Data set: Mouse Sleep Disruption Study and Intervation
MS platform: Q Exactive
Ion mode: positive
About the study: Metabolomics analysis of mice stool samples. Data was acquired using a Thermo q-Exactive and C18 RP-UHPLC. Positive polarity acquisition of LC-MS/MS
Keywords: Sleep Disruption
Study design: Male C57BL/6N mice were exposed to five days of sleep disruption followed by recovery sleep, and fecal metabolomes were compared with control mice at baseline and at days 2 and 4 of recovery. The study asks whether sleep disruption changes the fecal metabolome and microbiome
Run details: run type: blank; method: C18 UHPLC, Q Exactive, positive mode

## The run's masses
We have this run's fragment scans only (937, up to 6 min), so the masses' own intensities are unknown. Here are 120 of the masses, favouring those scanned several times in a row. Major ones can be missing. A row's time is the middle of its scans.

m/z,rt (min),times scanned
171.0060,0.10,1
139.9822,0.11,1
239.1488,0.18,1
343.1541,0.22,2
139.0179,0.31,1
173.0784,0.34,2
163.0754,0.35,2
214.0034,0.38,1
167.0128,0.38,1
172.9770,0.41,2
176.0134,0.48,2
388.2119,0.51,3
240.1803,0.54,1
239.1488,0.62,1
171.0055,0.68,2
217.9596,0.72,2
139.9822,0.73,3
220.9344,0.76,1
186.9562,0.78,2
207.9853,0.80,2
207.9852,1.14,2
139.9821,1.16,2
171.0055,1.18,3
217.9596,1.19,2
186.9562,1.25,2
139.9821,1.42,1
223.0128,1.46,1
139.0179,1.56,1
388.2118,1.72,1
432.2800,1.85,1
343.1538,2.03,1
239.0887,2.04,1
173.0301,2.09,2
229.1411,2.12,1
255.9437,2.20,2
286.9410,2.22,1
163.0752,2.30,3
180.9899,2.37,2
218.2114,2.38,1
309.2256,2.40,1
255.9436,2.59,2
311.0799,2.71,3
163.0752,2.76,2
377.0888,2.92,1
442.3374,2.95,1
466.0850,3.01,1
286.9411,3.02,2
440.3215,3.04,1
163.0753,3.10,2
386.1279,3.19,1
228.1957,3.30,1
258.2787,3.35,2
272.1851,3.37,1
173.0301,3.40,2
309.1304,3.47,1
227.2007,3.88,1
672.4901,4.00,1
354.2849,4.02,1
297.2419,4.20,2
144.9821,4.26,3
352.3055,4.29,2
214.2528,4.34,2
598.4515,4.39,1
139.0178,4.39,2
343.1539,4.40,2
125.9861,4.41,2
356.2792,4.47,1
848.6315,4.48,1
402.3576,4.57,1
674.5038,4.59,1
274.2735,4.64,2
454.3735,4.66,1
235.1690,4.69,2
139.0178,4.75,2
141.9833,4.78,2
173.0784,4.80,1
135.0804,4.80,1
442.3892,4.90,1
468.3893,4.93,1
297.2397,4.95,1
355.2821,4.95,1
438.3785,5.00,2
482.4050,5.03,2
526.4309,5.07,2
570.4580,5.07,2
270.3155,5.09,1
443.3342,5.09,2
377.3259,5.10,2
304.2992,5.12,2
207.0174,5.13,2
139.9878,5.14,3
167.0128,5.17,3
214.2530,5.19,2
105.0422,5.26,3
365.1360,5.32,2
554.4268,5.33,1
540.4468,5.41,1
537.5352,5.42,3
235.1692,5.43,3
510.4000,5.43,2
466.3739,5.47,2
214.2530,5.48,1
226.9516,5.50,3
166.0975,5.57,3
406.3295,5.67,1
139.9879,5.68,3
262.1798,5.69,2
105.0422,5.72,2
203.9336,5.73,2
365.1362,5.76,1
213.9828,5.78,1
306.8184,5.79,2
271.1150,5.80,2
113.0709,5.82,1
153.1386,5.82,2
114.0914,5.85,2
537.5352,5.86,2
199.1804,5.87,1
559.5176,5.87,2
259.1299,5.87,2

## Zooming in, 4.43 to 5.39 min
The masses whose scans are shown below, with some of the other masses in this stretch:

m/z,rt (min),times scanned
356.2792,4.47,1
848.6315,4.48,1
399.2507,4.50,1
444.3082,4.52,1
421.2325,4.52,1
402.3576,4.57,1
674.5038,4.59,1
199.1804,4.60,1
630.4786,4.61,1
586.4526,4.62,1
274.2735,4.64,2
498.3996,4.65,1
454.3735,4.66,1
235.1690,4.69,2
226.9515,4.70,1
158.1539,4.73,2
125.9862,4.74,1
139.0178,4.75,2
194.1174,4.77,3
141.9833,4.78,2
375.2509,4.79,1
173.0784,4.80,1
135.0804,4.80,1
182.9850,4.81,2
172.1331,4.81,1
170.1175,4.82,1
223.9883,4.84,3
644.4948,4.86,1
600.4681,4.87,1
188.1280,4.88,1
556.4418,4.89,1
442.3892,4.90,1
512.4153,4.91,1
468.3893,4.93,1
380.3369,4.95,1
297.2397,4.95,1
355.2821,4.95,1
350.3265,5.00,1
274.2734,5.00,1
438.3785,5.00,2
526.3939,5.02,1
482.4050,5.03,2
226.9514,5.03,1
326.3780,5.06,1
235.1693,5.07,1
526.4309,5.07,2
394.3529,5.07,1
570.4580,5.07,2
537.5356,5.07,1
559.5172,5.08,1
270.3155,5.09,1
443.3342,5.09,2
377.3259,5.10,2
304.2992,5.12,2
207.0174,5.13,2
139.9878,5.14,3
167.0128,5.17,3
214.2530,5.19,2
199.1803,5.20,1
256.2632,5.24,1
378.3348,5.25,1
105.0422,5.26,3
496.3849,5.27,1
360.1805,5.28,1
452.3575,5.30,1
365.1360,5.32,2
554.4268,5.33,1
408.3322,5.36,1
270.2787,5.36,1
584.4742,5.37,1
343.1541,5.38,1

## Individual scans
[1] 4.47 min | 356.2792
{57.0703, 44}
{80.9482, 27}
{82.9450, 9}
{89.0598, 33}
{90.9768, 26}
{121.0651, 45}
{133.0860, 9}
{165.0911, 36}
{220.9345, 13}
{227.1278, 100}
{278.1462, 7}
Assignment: [M+NH4]+ of C20H34O4, probably CC(C)(C)CC(C)(C)c1ccc(OCCOCCOCCO)cc1. Estimated probability 0.71. Class: Benzene and substituted derivatives.
Structure candidates for C20H34O4 [M+NH4]+, most likely first: CC(C)(C)CC(C)(C)c1ccc(OCCOCCOCCO)cc1 (0.71) | not listed (0.29)
Peak assignments: 57.0703 C4H9+ | 121.0651 C8H9O+ | 165.0911 C10H13O2+ | 227.1278 C12H19O4+ (loss of C8H19N)

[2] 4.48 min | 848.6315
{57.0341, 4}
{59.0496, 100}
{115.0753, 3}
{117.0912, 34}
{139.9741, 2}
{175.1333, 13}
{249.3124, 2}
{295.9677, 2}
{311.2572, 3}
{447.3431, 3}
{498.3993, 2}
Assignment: [M+NH4]+ of C42H86O15, probably CC(O)COC(C)COC(C)COC(C)COC(C)COC(C)COC(C)COC(C)COC(C)COC(C)COC(C)COC(C)COC(C)COC(C)CO. Estimated probability 0.79.
Structure candidates for C42H86O15 [M+NH4]+, most likely first: CC(O)COC(C)COC(C)COC(C)COC(C)COC(C)COC(C)COC(C)COC(C)COC(C)COC(C)COC(C)COC(C)COC(C)CO (0.79) | not listed (0.21)
Peak assignments: 57.0341 C3H5O+ | 59.0496 C3H7O+ | 117.0912 C6H13O2+ | 175.1333 C9H19O3+

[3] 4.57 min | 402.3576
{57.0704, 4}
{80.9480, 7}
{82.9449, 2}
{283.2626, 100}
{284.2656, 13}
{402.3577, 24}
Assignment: Best ion formula, uncertain: C23H48NO4+. Estimated probability 0.76.
Peak assignments: 57.0704 C4H9+ | 283.2626 C18H35O2+ (loss of C5H13NO2) | 402.3577 C23H48NO4+ precursor

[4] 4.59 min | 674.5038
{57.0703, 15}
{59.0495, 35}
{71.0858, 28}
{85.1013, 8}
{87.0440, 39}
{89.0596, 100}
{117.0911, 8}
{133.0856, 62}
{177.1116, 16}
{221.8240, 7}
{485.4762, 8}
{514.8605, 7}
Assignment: Tentatively CCCCCCCCCCCOCCOCCOCCOCCOCCOCCOCCOCCOCCOCCOCCO or a related isomer (C33H68O12, [M+NH4]+). Estimated probability 0.64.
Peak assignments: 57.0703 C4H9+ | 59.0495 C3H7O+ | 71.0858 C5H11+ | 85.1013 C6H13+ | 87.0440 C4H7O2+ | 89.0596 C4H9O2+ | 117.0911 C6H13O2+ | 133.0856 C6H13O3+ | 177.1116 C8H17O4+

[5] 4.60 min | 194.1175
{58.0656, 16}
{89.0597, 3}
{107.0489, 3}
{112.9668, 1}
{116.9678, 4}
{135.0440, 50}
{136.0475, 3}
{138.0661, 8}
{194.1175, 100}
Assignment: [M]+ of C11H16NO2; best candidate, uncertain: (4-carboxyphenyl)methyl-trimethylazanium, C[N+](C)(C)Cc1ccc(C(=O)O)cc1. Estimated probability 0.56.
Structure candidates for C11H16NO2 [M]+, most likely first: (4-carboxyphenyl)methyl-trimethylazanium, C[N+](C)(C)Cc1ccc(C(=O)O)cc1 (0.56) | (3-carboxyphenyl)methyl-trimethylazanium, C[N+](C)(C)Cc1cccc(C(=O)O)c1 (0.06) | not listed (0.38)
Peak assignments: 58.0656 C3H8N+ (loss of C8H8O2) | 107.0489 C7H7O+ (loss of C4H9NO) | 135.0440 C8H7O2+ (loss of C3H9N) | 194.1175 C11H16NO2+ precursor

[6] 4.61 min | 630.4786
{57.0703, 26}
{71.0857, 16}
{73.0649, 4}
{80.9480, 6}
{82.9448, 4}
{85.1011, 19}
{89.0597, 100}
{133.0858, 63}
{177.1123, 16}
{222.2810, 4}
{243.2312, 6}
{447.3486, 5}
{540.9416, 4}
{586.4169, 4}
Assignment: Tentatively CCCCCCCCCCCOCCOCCOCCOCCOCCOCCOCCOCCOCCOCCO or a related isomer (C31H64O11, [M+NH4]+). Estimated probability 0.59. Class: Organooxygen compounds.
Peak assignments: 57.0703 C4H9+ | 71.0857 C5H11+ | 73.0649 C4H9O+ | 85.1011 C6H13+ | 89.0597 C4H9O2+ | 133.0858 C6H13O3+ | 177.1123 C8H17O4+ | 243.2312 C15H31O2+ | 586.4169 C28H60NO11+ (loss of C3H8)

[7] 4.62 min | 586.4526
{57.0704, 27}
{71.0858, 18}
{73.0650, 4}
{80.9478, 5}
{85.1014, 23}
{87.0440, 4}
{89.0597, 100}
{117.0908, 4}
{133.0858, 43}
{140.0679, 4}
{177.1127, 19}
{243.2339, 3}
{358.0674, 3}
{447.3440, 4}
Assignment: Tentatively CCCCCCCCCCCOCCOCCOCCOCCOCCOCCOCCOCCOCCO or a related isomer (C29H60O10, [M+NH4]+). Estimated probability 0.53.
Peak assignments: 57.0704 C4H9+ | 71.0858 C5H11+ | 73.0650 C4H9O+ | 85.1014 C6H13+ | 89.0597 C4H9O2+ | 117.0908 C6H13O2+ | 133.0858 C6H13O3+ | 177.1127 C8H17O4+

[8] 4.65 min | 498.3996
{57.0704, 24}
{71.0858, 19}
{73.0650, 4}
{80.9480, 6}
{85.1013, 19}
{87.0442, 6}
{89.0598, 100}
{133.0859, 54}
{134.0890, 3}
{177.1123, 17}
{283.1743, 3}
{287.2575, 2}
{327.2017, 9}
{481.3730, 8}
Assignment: Tentatively CCCCCCCCCCCOCCOCCOCCOCCOCCOCCOCCO or a related isomer (C25H52O8, [M+NH4]+). Estimated probability 0.70. Class: Organooxygen compounds.
Peak assignments: 57.0704 C4H9+ | 71.0858 C5H11+ | 85.1013 C6H13+ | 87.0442 C4H7O2+ | 89.0598 C4H9O2+ | 133.0859 C6H13O3+ | 177.1123 C8H17O4+ | 327.2017 C14H31O8+ (loss of C11H25N) | 481.3730 C25H53O8+ (loss of NH3)

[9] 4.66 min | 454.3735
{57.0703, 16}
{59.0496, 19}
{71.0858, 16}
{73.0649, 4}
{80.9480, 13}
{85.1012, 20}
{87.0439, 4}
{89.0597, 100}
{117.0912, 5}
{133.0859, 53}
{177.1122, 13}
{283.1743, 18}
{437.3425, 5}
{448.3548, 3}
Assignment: Tentatively CCCCCCCCCCCOCCOCCOCCOCCOCCOCCO or a related isomer (C23H48O7, [M+NH4]+). Estimated probability 0.67.
Peak assignments: 57.0703 C4H9+ | 59.0496 C3H7O+ | 71.0858 C5H11+ | 85.1012 C6H13+ | 87.0439 C4H7O2+ | 89.0597 C4H9O2+ | 117.0912 C6H13O2+ | 133.0859 C6H13O3+ | 177.1122 C8H17O4+ | 283.1743 C12H27O7+ (loss of C11H25N)

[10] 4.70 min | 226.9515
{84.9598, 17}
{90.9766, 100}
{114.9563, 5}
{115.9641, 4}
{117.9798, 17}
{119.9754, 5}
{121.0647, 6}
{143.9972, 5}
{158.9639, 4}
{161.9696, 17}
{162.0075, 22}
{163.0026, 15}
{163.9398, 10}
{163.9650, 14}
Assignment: Reads as salt cluster ion. Estimated probability 0.80.

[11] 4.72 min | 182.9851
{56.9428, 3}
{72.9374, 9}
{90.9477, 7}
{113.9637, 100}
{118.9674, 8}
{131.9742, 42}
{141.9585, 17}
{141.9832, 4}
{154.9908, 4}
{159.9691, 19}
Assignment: Reads as inorganic or metal-containing ion. Estimated probability 0.80.

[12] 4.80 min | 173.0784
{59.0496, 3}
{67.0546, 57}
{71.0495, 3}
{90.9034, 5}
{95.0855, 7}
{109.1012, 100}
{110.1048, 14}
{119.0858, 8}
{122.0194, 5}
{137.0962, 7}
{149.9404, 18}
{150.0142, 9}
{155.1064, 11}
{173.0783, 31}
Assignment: Best ion formula, uncertain: C6H14NaO4+. This spectrum alone may not be enough to confirm it. Some main peaks are unassigned, so the spectrum may be mixed.

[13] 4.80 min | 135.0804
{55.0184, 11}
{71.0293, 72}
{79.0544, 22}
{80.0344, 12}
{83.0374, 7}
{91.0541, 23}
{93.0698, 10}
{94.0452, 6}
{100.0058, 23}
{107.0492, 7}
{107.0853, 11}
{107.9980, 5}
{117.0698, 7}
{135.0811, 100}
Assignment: The ion is C9H11O+.

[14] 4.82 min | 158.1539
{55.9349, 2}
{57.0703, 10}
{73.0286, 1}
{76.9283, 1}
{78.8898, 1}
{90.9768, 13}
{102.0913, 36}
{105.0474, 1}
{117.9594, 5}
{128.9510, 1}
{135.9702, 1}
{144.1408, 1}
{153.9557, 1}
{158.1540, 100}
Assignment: Best ion formula, uncertain: C9H20NO+. This spectrum alone may not be enough to confirm it. Estimated probability 0.82.
Peak assignments: 57.0703 C4H9+ (loss of C5H11NO) | 102.0913 C5H12NO+ (loss of C4H8) | 158.1540 C9H20NO+ precursor

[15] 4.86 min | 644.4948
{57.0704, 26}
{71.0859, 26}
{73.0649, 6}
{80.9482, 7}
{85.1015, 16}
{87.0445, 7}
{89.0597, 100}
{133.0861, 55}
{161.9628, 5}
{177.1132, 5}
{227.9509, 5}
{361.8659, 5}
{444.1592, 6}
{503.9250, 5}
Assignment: Tentatively CCCCCCCCCCCCOCCOCCOCCOCCOCCOCCOCCOCCOCCOCCO or a related isomer (C32H66O11, [M+NH4]+). Estimated probability 0.51.
Peak assignments: 57.0704 C4H9+ | 71.0859 C5H11+ | 73.0649 C4H9O+ | 85.1015 C6H13+ | 87.0445 C4H7O2+ | 89.0597 C4H9O2+ | 133.0861 C6H13O3+ | 177.1132 C8H17O4+

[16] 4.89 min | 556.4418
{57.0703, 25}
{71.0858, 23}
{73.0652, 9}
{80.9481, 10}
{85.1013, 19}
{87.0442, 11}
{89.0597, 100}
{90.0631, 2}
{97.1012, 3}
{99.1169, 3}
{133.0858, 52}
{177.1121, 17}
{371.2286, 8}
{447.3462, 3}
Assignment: [M+NH4]+ of C28H58O9; probably Octaethylene glycol monododecyl ether, CCCCCCCCCCCCOCCOCCOCCOCCOCCOCCOCCOCCO or a near isomer. Estimated probability 0.74. Class: Organooxygen compounds.
Peak assignments: 57.0703 C4H9+ | 71.0858 C5H11+ | 73.0652 C4H9O+ | 85.1013 C6H13+ | 87.0442 C4H7O2+ | 89.0597 C4H9O2+ | 133.0858 C6H13O3+ | 177.1121 C8H17O4+ | 371.2286 C16H35O9+ (loss of C12H27N)

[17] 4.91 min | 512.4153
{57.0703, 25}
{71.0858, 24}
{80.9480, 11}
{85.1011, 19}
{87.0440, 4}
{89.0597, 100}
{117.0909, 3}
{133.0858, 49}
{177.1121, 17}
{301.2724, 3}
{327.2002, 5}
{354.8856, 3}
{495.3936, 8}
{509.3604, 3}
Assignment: Tentatively Dodecylheptaglycol, CCCCCCCCCCCCOCCOCCOCCOCCOCCOCCOCCO or a related isomer (C26H54O8, [M+NH4]+). Estimated probability 0.53. Class: Organooxygen compounds.
Peak assignments: 57.0703 C4H9+ | 71.0858 C5H11+ | 85.1011 C6H13+ | 89.0597 C4H9O2+ | 133.0858 C6H13O3+ | 177.1121 C8H17O4+ | 327.2002 C14H31O8+ (loss of C12H27N)

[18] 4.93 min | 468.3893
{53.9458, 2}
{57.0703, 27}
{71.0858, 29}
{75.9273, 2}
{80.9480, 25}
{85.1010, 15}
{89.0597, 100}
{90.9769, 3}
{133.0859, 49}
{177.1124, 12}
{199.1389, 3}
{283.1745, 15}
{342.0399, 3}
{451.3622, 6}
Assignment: Tentatively Hexaethylene glycol monododecyl ether, CCCCCCCCCCCCOCCOCCOCCOCCOCCOCCO or a related isomer (C24H50O7, [M+NH4]+). Estimated probability 0.55. Class: Organooxygen compounds.
Peak assignments: 57.0703 C4H9+ | 71.0858 C5H11+ | 85.1010 C6H13+ | 283.1745 C12H27O7+ (loss of C12H27N) | 451.3622 C24H51O7+ (loss of NH3)

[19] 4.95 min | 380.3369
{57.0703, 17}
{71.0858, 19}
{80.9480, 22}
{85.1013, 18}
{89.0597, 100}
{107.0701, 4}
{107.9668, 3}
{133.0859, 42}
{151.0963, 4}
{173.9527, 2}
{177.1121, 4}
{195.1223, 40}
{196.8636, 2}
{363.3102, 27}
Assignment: [M+NH4]+ of C20H42O5; probably 3,6,9,12-Tetraoxatetracosan-1-ol, CCCCCCCCCCCCOCCOCCOCCOCCO or a near isomer. Estimated probability 0.76.
Peak assignments: 57.0703 C4H9+ | 71.0858 C5H11+ | 85.1013 C6H13+ | 107.0701 C4H11O3+ | 151.0963 C6H15O4+ | 195.1223 C8H19O5+ (loss of C12H27N) | 363.3102 C20H43O5+ (loss of NH3)

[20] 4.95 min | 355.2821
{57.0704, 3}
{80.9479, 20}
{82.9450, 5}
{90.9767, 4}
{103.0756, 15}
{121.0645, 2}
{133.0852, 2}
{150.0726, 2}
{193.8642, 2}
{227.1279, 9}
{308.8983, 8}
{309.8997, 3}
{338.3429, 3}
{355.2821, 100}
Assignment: The ion is C19H40NaO4+. Another ion of the same compound would help confirm this.

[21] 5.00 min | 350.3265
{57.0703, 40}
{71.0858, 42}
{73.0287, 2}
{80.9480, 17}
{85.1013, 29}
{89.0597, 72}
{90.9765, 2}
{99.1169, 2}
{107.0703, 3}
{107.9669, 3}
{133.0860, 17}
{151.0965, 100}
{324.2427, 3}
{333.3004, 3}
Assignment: Tentatively 2-[2-(2-tridecoxyethoxy)ethoxy]ethanol, CCCCCCCCCCCCCOCCOCCOCCO or a related isomer (C19H40O4, [M+NH4]+). Estimated probability 0.58.
Peak assignments: 57.0703 C4H9+ | 71.0858 C5H11+ | 85.1013 C6H13+ | 151.0965 C6H15O4+ (loss of C13H29N)

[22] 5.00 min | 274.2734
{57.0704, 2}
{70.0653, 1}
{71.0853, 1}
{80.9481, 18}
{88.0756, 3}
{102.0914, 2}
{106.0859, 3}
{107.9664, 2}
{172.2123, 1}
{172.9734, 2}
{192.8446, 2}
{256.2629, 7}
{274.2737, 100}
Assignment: The ion is C16H36NO2+.

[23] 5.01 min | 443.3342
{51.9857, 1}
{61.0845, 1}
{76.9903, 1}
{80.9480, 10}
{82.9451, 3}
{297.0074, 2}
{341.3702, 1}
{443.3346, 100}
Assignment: The ion is C23H48NaO6+. Another ion of the same compound would help confirm this.

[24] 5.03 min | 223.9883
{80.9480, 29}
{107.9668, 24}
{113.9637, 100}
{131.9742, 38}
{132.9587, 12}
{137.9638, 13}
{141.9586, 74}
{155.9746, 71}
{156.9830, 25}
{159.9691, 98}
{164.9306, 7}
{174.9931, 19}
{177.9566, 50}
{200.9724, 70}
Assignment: Reads as inorganic or metal-containing ion. Estimated probability 0.80.

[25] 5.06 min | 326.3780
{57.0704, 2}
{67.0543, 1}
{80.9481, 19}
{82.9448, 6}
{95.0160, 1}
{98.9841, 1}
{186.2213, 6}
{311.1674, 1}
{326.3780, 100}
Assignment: Best ion formula, uncertain: C22H48N+.

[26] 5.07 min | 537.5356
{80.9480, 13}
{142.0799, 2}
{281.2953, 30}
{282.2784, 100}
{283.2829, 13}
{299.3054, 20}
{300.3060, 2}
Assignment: Tentatively N-[2-(hexadecanoylamino)ethyl]hexadecanamide, CCCCCCCCCCCCCCCC(=O)NCCNC(=O)CCCCCCCCCCCCCCC or a related isomer (C34H68N2O2, [M+H]+). Estimated probability 0.68. Class: Fatty Acyls.
Peak assignments: 281.2953 C18H37N2+ | 282.2784 C18H36NO+ | 299.3054 C18H39N2O+

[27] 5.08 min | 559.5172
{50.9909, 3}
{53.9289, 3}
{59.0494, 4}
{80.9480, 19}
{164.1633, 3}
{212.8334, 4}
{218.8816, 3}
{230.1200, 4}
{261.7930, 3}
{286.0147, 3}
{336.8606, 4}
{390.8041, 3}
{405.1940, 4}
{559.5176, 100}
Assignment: Appears at about the same time as scan 26, and the two masses fit one molecule, C34H68N2O2, as [M+H]+ there and [M+Na]+ here. The ion is then C34H68N2NaO2+.

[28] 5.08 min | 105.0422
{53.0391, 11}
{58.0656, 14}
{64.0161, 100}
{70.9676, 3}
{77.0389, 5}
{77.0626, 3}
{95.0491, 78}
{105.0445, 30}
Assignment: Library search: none. No formula scored well.

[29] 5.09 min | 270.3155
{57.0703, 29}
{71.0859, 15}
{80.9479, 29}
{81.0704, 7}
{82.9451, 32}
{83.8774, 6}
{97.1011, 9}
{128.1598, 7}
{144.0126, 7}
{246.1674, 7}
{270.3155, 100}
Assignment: The ion is C18H40N+.

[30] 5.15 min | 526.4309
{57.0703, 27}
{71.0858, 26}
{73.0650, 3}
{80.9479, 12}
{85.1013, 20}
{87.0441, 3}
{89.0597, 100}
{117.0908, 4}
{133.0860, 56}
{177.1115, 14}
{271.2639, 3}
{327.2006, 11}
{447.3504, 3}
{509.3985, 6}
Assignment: Tentatively CCCCCCCCCCCCCOCCOCCOCCOCCOCCOCCOCCO or a related isomer (C27H56O8, [M+NH4]+). Estimated probability 0.70. Class: Organooxygen compounds.
Peak assignments: 57.0703 C4H9+ | 71.0858 C5H11+ | 85.1013 C6H13+ | 327.2006 C14H31O8+ (loss of C13H29N)

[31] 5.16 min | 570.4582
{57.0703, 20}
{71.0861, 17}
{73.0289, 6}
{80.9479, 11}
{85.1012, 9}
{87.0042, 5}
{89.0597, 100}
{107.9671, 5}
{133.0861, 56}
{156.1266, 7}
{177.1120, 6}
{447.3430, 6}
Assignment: Tentatively CCCCCCCCCCCCCOCCOCCOCCOCCOCCOCCOCCOCCO or a related isomer (C29H60O9, [M+NH4]+). Estimated probability 0.54. Class: Organooxygen compounds.
Peak assignments: 57.0703 C4H9+ | 71.0861 C5H11+ | 73.0289 C3H5O2+ | 85.1012 C6H13+ | 89.0597 C4H9O2+ | 133.0861 C6H13O3+ | 177.1120 C8H17O4+

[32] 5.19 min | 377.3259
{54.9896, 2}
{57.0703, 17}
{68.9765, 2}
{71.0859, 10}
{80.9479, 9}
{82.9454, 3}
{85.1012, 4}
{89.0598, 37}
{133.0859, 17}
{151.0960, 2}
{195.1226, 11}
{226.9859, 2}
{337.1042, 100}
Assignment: The ion is C21H45O5+. Some main peaks are unassigned, so the spectrum may be mixed.

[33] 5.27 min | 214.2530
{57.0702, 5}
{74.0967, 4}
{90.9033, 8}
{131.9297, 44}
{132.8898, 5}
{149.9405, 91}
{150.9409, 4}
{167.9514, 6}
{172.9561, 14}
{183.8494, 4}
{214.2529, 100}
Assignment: Best ion formula, uncertain: C14H32N+. Some main peaks are unassigned, so the spectrum may be mixed.

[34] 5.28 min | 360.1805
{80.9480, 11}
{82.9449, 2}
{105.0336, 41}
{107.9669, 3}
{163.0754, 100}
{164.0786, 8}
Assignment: [M+NH4]+ of C20H22O5; best candidate, uncertain: Di(propylene glycol) dibenzoate, CC(COCC(C)OC(=O)c1ccccc1)OC(=O)c1ccccc1. Estimated probability 0.62. Class: Benzene and substituted derivatives.
Structure candidates for C20H22O5 [M+NH4]+, most likely first: Di(propylene glycol) dibenzoate, CC(COCC(C)OC(=O)c1ccccc1)OC(=O)c1ccccc1 (0.62) | 2-(2-benzoyloxypropoxy)propyl benzoate, CC(COC(=O)c1ccccc1)OCC(C)OC(=O)c1ccccc1 (0.14) | 2-(1-benzoyloxypropan-2-yloxy)propyl benzoate, CC(COC(=O)c1ccccc1)OC(C)COC(=O)c1ccccc1 (0.06) | 3-(3-benzoyloxypropoxy)propyl benzoate, O=C(OCCCOCCCOC(=O)c1ccccc1)c1ccccc1 (0.04) | not listed (0.14)
Peak assignments: 105.0336 C7H5O+ | 163.0754 C10H11O2+ (loss of C10H15NO3)

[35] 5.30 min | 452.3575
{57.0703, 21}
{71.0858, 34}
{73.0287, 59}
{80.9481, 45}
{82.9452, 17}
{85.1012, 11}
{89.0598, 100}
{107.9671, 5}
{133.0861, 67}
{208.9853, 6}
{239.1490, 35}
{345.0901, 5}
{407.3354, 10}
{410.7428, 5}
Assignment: C23H50NO7+; most likely C23H46O7 as [M+NH4]+. No structure assigned. Estimated probability 0.86. Class: Carboxylic acids and derivatives.
Structure candidates for C23H46O7 [M+NH4]+, most likely first: CCCCCCCCCCCCOCCOCCOCCOCCOCCOC=O (in silico) (0.09) | C=CCCCCCCCCCOCCOCCOCCOCCOCCOCCO (0.07) | not listed (0.84)
Peak assignments: 57.0703 C4H9+ | 71.0858 C5H11+ | 73.0287 C3H5O2+ | 85.1012 C6H13+ | 89.0598 C4H9O2+ | 133.0861 C6H13O3+ | 239.1490 C10H23O6+ | 407.3354 C22H47O6+ (loss of CH3NO)

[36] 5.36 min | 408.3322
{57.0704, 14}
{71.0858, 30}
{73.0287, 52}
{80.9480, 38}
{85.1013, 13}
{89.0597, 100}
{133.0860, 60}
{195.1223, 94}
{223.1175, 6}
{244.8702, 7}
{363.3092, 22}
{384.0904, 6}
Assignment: Tentatively 2-[2-[2-(2-dodecoxyethoxy)ethoxy]ethoxy]ethyl formate, CCCCCCCCCCCCOCCOCCOCCOCCOC=O or a related isomer (C21H42O6, [M+NH4]+). Estimated probability 0.70. Class: Carboxylic acids and derivatives.
Peak assignments: 57.0704 C4H9+ | 71.0858 C5H11+ | 73.0287 C3H5O2+ | 85.1013 C6H13+ | 195.1223 C8H19O5+ | 223.1175 C9H19O6+ (loss of C12H27N) | 363.3092 C20H43O5+ (loss of CH3NO)

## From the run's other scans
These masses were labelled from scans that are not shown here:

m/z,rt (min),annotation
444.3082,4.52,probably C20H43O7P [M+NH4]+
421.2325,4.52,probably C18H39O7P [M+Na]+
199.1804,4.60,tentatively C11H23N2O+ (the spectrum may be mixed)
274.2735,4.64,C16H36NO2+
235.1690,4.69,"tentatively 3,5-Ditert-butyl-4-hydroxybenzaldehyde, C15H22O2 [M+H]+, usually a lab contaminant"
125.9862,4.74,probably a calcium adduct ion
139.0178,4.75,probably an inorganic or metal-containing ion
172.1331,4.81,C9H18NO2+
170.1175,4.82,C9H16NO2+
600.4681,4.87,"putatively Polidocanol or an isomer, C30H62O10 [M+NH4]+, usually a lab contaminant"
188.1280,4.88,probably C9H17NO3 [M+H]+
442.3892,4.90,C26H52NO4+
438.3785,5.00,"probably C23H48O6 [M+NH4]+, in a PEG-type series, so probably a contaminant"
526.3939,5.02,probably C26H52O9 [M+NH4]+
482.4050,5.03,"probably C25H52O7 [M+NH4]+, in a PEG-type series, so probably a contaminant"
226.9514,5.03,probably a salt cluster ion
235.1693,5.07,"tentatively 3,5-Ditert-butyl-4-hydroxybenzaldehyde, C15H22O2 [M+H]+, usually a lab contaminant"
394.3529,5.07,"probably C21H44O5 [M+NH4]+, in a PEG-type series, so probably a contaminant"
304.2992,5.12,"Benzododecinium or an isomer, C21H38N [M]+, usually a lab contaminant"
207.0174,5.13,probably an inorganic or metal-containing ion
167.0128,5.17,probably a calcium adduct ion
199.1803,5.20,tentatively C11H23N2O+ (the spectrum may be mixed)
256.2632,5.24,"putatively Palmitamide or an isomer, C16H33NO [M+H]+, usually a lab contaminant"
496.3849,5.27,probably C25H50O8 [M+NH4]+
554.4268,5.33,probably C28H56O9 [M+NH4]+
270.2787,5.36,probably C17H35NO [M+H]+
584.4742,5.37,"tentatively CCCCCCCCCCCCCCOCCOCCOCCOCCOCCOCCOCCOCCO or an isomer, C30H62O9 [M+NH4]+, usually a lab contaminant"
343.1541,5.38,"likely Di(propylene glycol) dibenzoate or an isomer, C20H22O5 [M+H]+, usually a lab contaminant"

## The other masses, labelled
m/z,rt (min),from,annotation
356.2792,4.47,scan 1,"likely CC(C)(C)CC(C)(C)c1ccc(OCCOCCOCCO)cc1, C20H34O4 [M+NH4]+, usually a lab contaminant"
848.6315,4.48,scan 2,"likely CC(O)COC(C)COC(C)COC(C)COC(C)COC(C)COC(C)COC(C)COC(C)COC(C)COC(C)COC(C)COC(C)COC(C)CO, C42H86O15 [M+NH4]+, usually a lab contaminant"
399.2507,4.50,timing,probably [M+H]+ of the molecule that gives 421.2325 (C18H39O7P)
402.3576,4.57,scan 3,tentatively C23H48NO4+
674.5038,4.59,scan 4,"tentatively CCCCCCCCCCCOCCOCCOCCOCCOCCOCCOCCOCCOCCOCCOCCO or an isomer, C33H68O12 [M+NH4]+, usually a lab contaminant"
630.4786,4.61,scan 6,"tentatively CCCCCCCCCCCOCCOCCOCCOCCOCCOCCOCCOCCOCCOCCO or an isomer, C31H64O11 [M+NH4]+, usually a lab contaminant"
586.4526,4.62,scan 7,"tentatively CCCCCCCCCCCOCCOCCOCCOCCOCCOCCOCCOCCOCCO or an isomer, C29H60O10 [M+NH4]+, usually a lab contaminant"
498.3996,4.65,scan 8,"tentatively CCCCCCCCCCCOCCOCCOCCOCCOCCOCCOCCO or an isomer, C25H52O8 [M+NH4]+, usually a lab contaminant"
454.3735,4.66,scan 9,"tentatively CCCCCCCCCCCOCCOCCOCCOCCOCCOCCO or an isomer, C23H48O7 [M+NH4]+, usually a lab contaminant"
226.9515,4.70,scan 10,probably a salt cluster ion
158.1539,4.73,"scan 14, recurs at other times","tentatively C9H20NO+ (perhaps background, or a peak's tail)"
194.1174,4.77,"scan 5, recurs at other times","tentatively (4-carboxyphenyl)methyl-trimethylazanium, C11H16NO2 [M]+, usually a lab contaminant (perhaps background, or a peak's tail)"
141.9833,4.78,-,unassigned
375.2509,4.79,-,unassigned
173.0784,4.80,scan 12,tentatively C6H14NaO4+ (the spectrum may be mixed)
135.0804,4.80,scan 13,probably C9H11O+
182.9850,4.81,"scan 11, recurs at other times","probably an inorganic or metal-containing ion (perhaps background, or a peak's tail)"
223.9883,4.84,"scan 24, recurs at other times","probably an inorganic or metal-containing ion (perhaps background, or a peak's tail)"
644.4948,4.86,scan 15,"tentatively CCCCCCCCCCCCOCCOCCOCCOCCOCCOCCOCCOCCOCCOCCO or an isomer, C32H66O11 [M+NH4]+, usually a lab contaminant"
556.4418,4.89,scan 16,"likely Octaethylene glycol monododecyl ether or an isomer, C28H58O9 [M+NH4]+, usually a lab contaminant"
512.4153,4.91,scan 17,"tentatively Dodecylheptaglycol or an isomer, C26H54O8 [M+NH4]+, usually a lab contaminant"
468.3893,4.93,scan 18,"tentatively Hexaethylene glycol monododecyl ether or an isomer, C24H50O7 [M+NH4]+, usually a lab contaminant"
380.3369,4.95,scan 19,"likely 3,6,9,12-Tetraoxatetracosan-1-ol or an isomer, C20H42O5 [M+NH4]+, usually a lab contaminant"
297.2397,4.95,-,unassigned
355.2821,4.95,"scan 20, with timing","probably [M+Na]+ of the molecule that gives 350.3265 (tentatively 2-[2-(2-tridecoxyethoxy)ethoxy]ethanol or an isomer), usually a lab contaminant"
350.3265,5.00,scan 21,"tentatively 2-[2-(2-tridecoxyethoxy)ethoxy]ethanol or an isomer, C19H40O4 [M+NH4]+, usually a lab contaminant"
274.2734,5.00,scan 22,probably C16H36NO2+
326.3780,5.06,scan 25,tentatively C22H48N+
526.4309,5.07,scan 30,"tentatively CCCCCCCCCCCCCOCCOCCOCCOCCOCCOCCOCCO or an isomer, C27H56O8 [M+NH4]+, usually a lab contaminant"
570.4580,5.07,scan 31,"tentatively CCCCCCCCCCCCCOCCOCCOCCOCCOCCOCCOCCOCCO or an isomer, C29H60O9 [M+NH4]+, usually a lab contaminant"
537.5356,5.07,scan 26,"tentatively N-[2-(hexadecanoylamino)ethyl]hexadecanamide or an isomer, C34H68N2O2 [M+H]+, usually a lab contaminant"
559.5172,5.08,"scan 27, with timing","probably [M+Na]+ of the molecule that gives 537.5356 (tentatively N-[2-(hexadecanoylamino)ethyl]hexadecanamide or an isomer), usually a lab contaminant"
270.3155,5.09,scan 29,probably C18H40N+
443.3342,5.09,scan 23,probably C23H48NaO6+
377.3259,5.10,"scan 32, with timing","probably [M+H]+ of the molecule that gives 394.3529 (C21H44O5), in a PEG-type series, so probably a contaminant"
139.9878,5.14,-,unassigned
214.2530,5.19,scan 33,tentatively C14H32N+ (the spectrum may be mixed)
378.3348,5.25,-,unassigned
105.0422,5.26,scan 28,unassigned
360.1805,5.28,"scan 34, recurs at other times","tentatively Di(propylene glycol) dibenzoate, C20H22O5 [M+NH4]+, usually a lab contaminant (perhaps background, or a peak's tail)"
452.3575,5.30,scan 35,probably C23H46O7 [M+NH4]+
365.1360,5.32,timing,"probably [M+Na]+ of the molecule that gives 343.1541 (likely Di(propylene glycol) dibenzoate or an isomer), usually a lab contaminant"
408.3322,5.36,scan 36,"tentatively 2-[2-[2-(2-dodecoxyethoxy)ethoxy]ethoxy]ethyl formate or an isomer, C21H42O6 [M+NH4]+, usually a lab contaminant"

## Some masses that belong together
- At 4.52 min, 2 masses probably come from one molecule, C18H39O7P: 421.2325 [M+Na]+ and 399.2507 [M+H]+.
- At 5.00 min, 2 masses probably come from one molecule, tentatively 2-[2-(2-tridecoxyethoxy)ethoxy]ethanol or an isomer (C19H40O4), usually a lab contaminant: 350.3265 [M+NH4]+ and 355.2821 [M+Na]+.
- At 5.07 min, 2 masses probably come from one molecule, C21H44O5, in a PEG-type series, so probably a contaminant: 394.3529 [M+NH4]+ and 377.3259 [M+H]+.
- At 5.07 min, 2 masses probably come from one molecule, tentatively N-[2-(hexadecanoylamino)ethyl]hexadecanamide or an isomer (C34H68N2O2), usually a lab contaminant: 537.5356 [M+H]+ and 559.5172 [M+Na]+.
- At 5.38 min, 2 masses probably come from one molecule, likely Di(propylene glycol) dibenzoate or an isomer (C20H22O5), usually a lab contaminant: 343.1541 [M+H]+ and 365.1360 [M+Na]+.